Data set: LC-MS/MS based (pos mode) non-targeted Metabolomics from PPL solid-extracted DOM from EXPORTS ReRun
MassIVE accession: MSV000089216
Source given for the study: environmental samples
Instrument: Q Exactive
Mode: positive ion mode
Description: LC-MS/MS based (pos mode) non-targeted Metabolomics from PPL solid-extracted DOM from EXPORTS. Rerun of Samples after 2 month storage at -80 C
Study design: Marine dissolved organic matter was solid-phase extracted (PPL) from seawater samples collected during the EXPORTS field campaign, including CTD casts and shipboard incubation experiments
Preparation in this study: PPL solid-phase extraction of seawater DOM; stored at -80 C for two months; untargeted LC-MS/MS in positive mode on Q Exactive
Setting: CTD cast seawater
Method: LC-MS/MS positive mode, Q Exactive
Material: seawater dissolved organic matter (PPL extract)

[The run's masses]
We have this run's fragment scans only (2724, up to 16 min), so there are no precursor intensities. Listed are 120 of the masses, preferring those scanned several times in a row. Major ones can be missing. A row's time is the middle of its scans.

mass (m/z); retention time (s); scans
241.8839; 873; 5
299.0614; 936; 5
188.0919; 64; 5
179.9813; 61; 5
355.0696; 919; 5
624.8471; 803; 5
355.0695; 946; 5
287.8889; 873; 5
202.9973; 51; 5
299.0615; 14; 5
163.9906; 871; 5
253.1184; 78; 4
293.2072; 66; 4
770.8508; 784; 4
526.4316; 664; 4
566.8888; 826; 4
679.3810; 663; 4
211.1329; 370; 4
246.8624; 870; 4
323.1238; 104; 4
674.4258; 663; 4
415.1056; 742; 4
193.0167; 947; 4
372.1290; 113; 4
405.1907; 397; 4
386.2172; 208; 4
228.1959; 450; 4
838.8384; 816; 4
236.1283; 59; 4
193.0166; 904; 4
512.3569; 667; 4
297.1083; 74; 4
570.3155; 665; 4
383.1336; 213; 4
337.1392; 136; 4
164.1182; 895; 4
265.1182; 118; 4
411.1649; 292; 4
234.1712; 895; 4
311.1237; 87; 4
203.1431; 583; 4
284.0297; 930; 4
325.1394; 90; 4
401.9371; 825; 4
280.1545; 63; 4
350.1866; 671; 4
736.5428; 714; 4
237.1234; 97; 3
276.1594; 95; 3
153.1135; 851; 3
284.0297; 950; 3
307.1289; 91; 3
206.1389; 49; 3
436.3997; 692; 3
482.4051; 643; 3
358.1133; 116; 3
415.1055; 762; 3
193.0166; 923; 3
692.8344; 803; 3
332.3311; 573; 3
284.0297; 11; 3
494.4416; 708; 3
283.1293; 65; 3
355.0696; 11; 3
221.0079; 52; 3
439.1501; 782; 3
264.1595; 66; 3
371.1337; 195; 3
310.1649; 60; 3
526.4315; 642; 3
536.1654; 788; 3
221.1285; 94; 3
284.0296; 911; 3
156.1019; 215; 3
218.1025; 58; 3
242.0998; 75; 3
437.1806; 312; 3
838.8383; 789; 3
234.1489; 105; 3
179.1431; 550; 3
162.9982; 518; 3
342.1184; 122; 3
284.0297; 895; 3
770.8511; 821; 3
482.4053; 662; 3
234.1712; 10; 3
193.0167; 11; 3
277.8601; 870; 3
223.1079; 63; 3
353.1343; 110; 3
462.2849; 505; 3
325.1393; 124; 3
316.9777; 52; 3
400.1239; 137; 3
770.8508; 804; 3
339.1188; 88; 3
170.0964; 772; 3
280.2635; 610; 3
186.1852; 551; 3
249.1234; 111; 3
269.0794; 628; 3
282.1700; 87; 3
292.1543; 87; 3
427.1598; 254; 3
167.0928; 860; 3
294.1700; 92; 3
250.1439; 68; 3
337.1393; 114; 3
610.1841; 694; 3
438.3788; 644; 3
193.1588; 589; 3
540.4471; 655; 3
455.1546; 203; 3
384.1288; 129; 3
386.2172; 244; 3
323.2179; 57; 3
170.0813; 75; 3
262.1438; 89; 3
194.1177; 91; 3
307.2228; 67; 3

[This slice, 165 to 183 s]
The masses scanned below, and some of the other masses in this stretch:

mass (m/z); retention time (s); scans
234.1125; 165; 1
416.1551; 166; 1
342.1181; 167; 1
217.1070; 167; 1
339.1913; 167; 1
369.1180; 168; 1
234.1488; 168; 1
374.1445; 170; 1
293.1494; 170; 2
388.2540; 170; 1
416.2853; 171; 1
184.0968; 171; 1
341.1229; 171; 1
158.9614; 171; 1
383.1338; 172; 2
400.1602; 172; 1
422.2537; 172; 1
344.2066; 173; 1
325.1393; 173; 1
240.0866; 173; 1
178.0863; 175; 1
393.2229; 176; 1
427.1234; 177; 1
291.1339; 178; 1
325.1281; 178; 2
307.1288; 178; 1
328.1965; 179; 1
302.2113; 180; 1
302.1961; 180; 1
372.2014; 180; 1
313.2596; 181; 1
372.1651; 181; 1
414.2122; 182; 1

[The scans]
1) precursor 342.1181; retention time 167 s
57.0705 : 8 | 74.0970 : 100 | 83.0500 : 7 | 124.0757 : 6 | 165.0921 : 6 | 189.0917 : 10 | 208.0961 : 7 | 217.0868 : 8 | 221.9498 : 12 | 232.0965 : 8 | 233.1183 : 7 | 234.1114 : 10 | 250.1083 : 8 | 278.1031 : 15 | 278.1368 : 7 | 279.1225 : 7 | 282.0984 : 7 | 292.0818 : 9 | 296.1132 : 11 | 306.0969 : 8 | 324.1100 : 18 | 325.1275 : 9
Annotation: Ion C15H20NO8+, likely [M+H]+ of C15H19NO8; structure open. Estimated probability 0.83.

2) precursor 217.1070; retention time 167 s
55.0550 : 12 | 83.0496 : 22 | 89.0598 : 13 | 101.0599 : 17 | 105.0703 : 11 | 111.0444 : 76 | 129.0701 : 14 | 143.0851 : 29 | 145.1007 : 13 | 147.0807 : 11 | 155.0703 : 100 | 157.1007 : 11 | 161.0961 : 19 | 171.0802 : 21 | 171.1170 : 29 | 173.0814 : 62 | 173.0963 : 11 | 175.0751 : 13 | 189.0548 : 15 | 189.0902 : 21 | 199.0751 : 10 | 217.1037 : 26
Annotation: Best ion formula, uncertain: C10H17O5+. Estimated probability 0.72.

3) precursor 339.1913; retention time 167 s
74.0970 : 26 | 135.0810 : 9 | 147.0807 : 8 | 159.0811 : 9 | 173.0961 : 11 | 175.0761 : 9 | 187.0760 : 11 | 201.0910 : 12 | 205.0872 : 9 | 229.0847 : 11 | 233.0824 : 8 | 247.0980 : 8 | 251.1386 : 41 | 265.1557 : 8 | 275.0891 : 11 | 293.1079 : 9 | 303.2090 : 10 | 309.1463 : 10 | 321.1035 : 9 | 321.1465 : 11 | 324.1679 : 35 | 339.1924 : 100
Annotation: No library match. Formula: undetermined. Fragments with one fitting formula: 173.0961 C12H13O+, 135.0810 C9H11O+, 74.0970 C4H12N+.

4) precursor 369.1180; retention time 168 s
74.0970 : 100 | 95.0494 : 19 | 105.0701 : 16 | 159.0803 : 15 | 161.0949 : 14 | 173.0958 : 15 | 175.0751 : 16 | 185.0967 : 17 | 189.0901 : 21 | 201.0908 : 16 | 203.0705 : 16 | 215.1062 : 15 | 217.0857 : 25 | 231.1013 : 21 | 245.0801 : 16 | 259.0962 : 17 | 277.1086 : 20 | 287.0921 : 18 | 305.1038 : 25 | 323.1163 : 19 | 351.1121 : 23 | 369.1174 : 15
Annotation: Ion C17H21O9+, likely [M+H]+ of C17H20O9; structure open. Estimated probability 0.84.

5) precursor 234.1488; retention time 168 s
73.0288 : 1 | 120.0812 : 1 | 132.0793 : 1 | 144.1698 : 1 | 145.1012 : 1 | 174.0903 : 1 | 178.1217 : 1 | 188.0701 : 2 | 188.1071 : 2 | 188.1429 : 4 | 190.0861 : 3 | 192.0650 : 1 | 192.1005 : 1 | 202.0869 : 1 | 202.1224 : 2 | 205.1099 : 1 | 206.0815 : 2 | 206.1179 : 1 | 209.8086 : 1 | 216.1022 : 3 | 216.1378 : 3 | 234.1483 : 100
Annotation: The ion is C14H20NO2+. A better scan would help confirm this.

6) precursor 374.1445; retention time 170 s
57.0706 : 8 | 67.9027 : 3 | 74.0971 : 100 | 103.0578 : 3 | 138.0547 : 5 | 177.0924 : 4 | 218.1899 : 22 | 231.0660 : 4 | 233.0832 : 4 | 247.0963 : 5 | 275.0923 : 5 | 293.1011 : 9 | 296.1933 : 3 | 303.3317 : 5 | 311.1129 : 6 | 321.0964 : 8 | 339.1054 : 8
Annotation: Best ion formula, uncertain: C16H24NO9+. This ion alone may not settle the call. Estimated probability 0.85.

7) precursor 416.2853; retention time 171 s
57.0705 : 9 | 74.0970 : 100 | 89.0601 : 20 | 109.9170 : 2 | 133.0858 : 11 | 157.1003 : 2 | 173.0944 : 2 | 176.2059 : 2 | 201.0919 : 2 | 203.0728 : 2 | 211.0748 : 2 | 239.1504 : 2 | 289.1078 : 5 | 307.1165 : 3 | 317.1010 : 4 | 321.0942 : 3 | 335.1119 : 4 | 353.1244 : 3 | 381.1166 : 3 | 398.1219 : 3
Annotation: Best ion formula, uncertain: C18H42NO9+. Estimated probability 0.50.

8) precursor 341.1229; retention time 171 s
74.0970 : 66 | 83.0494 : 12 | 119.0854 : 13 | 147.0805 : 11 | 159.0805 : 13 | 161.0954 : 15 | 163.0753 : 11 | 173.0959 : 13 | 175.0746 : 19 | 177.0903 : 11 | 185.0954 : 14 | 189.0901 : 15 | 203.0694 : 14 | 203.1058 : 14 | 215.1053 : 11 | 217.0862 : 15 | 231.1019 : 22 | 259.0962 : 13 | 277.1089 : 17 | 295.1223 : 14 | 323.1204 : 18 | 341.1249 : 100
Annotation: Best ion formula, uncertain: C16H21O8+. A better scan would help confirm this.

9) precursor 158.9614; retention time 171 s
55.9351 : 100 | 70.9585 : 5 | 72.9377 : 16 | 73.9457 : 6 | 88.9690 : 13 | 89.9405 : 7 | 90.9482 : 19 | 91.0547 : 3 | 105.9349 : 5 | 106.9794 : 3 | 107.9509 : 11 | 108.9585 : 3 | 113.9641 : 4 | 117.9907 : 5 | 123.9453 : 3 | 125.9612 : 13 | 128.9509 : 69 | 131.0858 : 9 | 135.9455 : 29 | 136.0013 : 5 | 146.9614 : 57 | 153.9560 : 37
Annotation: Reads as salt cluster ion. Estimated probability 0.80.

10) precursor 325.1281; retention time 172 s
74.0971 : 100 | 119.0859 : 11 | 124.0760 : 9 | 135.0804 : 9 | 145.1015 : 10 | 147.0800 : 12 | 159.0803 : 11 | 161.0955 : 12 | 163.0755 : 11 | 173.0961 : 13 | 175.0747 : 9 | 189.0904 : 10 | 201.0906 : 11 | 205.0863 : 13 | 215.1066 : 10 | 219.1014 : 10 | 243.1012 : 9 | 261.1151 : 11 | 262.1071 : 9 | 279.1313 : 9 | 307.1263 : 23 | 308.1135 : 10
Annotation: Best ion formula, uncertain: C16H21O7+. A better scan would help confirm this.

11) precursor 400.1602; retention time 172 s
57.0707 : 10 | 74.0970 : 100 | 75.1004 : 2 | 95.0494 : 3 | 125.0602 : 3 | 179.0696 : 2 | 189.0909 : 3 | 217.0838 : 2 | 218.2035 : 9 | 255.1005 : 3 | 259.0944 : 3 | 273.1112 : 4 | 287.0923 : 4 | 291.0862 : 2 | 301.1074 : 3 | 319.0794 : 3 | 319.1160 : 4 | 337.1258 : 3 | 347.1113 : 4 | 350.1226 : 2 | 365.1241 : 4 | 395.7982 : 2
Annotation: Peaks explained: 365.1241 C18H21O8+, 74.0970 C4H12N+, 57.0707 C4H9+. Best ion formula, uncertain: C18H26NO9+. Estimated probability 0.73.

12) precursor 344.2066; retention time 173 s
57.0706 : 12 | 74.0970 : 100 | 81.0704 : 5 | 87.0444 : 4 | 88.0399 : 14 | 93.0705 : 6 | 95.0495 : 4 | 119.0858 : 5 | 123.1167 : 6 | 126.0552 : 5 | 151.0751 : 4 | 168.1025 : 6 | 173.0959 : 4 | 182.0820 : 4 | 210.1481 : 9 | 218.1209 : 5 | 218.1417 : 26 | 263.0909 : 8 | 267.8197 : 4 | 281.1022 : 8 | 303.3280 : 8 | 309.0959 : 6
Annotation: Best ion formula, uncertain: C17H30NO6+. A better scan would help confirm this. Estimated probability 0.78.

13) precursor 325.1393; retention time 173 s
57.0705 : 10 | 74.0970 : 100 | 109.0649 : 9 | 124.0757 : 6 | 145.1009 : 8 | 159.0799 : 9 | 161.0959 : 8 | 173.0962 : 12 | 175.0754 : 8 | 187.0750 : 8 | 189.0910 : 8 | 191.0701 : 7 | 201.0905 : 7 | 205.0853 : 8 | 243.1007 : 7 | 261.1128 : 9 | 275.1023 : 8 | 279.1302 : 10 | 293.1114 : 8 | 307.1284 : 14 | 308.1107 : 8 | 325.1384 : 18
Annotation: Best ion formula, uncertain: C15H21N2O6+. A better scan would help confirm this. Estimated probability 0.71.

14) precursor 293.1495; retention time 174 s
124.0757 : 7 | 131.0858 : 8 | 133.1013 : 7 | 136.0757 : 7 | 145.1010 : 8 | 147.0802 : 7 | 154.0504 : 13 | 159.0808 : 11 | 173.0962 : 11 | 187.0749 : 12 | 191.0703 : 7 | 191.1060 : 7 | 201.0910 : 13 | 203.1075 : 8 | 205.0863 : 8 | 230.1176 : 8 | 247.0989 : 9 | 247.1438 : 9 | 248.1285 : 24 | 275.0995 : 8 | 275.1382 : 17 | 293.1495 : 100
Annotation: Best ion formula, uncertain: C15H21N2O4+. A better scan would help confirm this. Estimated probability 0.79.
Ranked candidates for C15H20N2O4 [M+H]+:
  Bripiodionen, CC(C)C1OC(=C2C(=O)C(CC(N)=O)N=C2O)C=CC1C (13%)
  other (87%)

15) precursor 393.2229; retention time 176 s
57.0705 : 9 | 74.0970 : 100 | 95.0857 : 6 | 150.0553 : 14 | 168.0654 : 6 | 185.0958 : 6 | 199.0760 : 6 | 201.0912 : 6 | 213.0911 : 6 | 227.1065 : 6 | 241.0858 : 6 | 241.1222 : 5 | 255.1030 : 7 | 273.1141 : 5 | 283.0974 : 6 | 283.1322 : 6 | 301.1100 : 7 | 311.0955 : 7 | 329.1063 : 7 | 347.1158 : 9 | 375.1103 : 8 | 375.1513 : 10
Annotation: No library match. Tentative formulas, best first: C17H33N2O8+ 0.17. Fragments with one fitting formula: 95.0857 C7H11+, 74.0970 C4H12N+, 57.0705 C4H9+.

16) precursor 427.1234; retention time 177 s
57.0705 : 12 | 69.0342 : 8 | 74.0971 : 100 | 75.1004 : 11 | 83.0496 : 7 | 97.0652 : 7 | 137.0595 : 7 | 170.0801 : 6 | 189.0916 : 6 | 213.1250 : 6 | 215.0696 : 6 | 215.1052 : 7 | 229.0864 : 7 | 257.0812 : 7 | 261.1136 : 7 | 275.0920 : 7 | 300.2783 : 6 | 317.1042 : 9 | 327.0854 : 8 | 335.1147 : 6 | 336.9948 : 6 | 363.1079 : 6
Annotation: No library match. Formula: undetermined. Fragments with one fitting formula: 97.0652 C6H9O+, 83.0496 C5H7O+, 74.0971 C4H12N+, 69.0342 C4H5O+, 57.0705 C4H9+.

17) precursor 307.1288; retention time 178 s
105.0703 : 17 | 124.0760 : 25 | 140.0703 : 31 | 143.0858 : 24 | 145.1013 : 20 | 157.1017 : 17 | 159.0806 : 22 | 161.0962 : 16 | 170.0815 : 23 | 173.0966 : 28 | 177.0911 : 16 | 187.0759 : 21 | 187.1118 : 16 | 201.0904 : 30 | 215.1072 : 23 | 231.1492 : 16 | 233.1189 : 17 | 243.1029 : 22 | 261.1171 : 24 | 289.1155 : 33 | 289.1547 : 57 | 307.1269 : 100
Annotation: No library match. Formula: undetermined. Fragments with one fitting formula: 170.0815 C8H12NO3+, 145.1013 C11H13+, 143.0858 C11H11+, 124.0760 C7H10NO+, 105.0703 C8H9+.

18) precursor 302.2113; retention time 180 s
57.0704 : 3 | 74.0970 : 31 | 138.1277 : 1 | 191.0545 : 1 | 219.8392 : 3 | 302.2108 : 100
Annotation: Fragments: 74.0970 C4H12N+, 57.0704 C4H9+. The ion is C19H28NO2+. Estimated probability 0.97.

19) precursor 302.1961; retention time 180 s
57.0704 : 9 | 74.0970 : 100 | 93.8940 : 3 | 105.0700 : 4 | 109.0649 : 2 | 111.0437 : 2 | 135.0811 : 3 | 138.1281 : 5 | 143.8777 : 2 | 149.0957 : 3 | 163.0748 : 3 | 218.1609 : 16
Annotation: Assigned product ions: 74.0970 C4H12N+, 57.0704 C4H9+. Best ion formula, uncertain: C15H28NO5+. Estimated probability 0.79.

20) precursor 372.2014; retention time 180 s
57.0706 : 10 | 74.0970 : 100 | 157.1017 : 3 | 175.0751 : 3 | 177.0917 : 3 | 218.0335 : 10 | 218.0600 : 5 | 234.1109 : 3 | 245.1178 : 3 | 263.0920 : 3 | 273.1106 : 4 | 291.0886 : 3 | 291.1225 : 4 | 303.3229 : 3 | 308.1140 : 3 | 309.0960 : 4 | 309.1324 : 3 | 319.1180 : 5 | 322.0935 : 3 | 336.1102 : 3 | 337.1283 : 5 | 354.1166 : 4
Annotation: Best ion formula, uncertain: C18H30NO7+. A better scan would help confirm this. Estimated probability 0.82.

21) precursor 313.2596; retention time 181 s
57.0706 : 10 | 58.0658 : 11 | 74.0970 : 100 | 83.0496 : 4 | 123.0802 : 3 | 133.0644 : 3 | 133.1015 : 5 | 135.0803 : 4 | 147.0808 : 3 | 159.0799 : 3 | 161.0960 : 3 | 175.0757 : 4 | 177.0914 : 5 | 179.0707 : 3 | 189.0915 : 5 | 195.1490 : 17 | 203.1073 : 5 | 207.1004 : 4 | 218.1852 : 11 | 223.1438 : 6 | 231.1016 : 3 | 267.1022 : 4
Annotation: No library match. Tentative formulas, best first: C16H33N4O2+ 0.10. Fragments with one fitting formula: 74.0970 C4H12N+, 58.0658 C3H8N+.

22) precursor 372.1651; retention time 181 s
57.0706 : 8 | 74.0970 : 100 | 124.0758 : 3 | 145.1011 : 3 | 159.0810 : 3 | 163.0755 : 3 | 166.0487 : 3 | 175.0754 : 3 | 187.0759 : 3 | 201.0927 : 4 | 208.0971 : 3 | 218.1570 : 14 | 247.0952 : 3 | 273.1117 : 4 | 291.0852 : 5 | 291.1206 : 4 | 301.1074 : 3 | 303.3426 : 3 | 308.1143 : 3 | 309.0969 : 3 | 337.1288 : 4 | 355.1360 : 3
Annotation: The ion is C17H26NO8+. Estimated probability 0.95.

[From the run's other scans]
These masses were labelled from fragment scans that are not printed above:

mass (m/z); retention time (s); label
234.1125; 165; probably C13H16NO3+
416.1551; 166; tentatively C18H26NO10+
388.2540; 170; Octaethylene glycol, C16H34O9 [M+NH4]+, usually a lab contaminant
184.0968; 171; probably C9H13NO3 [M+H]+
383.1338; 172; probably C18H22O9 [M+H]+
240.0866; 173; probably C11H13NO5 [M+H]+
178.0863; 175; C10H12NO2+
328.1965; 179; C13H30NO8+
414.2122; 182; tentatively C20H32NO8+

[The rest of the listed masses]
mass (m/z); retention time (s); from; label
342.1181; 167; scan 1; probably C15H19NO8 [M+H]+
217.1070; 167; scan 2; tentatively C10H17O5+
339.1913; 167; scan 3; no label
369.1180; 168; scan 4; probably C17H20O9 [M+H]+
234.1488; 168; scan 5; probably C14H20NO2+
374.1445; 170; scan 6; tentatively C16H24NO9+
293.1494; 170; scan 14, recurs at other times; tentatively C15H21N2O4+ (perhaps background, or a peak's tail)
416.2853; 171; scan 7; tentatively C18H42NO9+
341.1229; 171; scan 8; tentatively C16H21O8+
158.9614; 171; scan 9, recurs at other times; probably a salt cluster ion (perhaps background, or a peak's tail)
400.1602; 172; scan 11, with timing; probably [M+NH4]+ of the molecule that gives 383.1338 (C18H22O9)
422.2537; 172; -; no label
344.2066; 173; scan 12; tentatively C17H30NO6+
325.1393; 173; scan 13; tentatively C15H21N2O6+
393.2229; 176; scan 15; no label
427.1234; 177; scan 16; no label
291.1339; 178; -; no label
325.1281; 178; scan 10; tentatively C16H21O7+
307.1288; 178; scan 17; no label
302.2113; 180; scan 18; C19H28NO2+
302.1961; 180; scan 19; tentatively C15H28NO5+
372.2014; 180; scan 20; tentatively C18H30NO7+
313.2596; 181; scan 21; no label
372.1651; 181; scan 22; C17H26NO8+

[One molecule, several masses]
- At 172 s, 2 masses probably come from one molecule, C18H22O9: 383.1338 [M+H]+ and 400.1602 [M+NH4]+.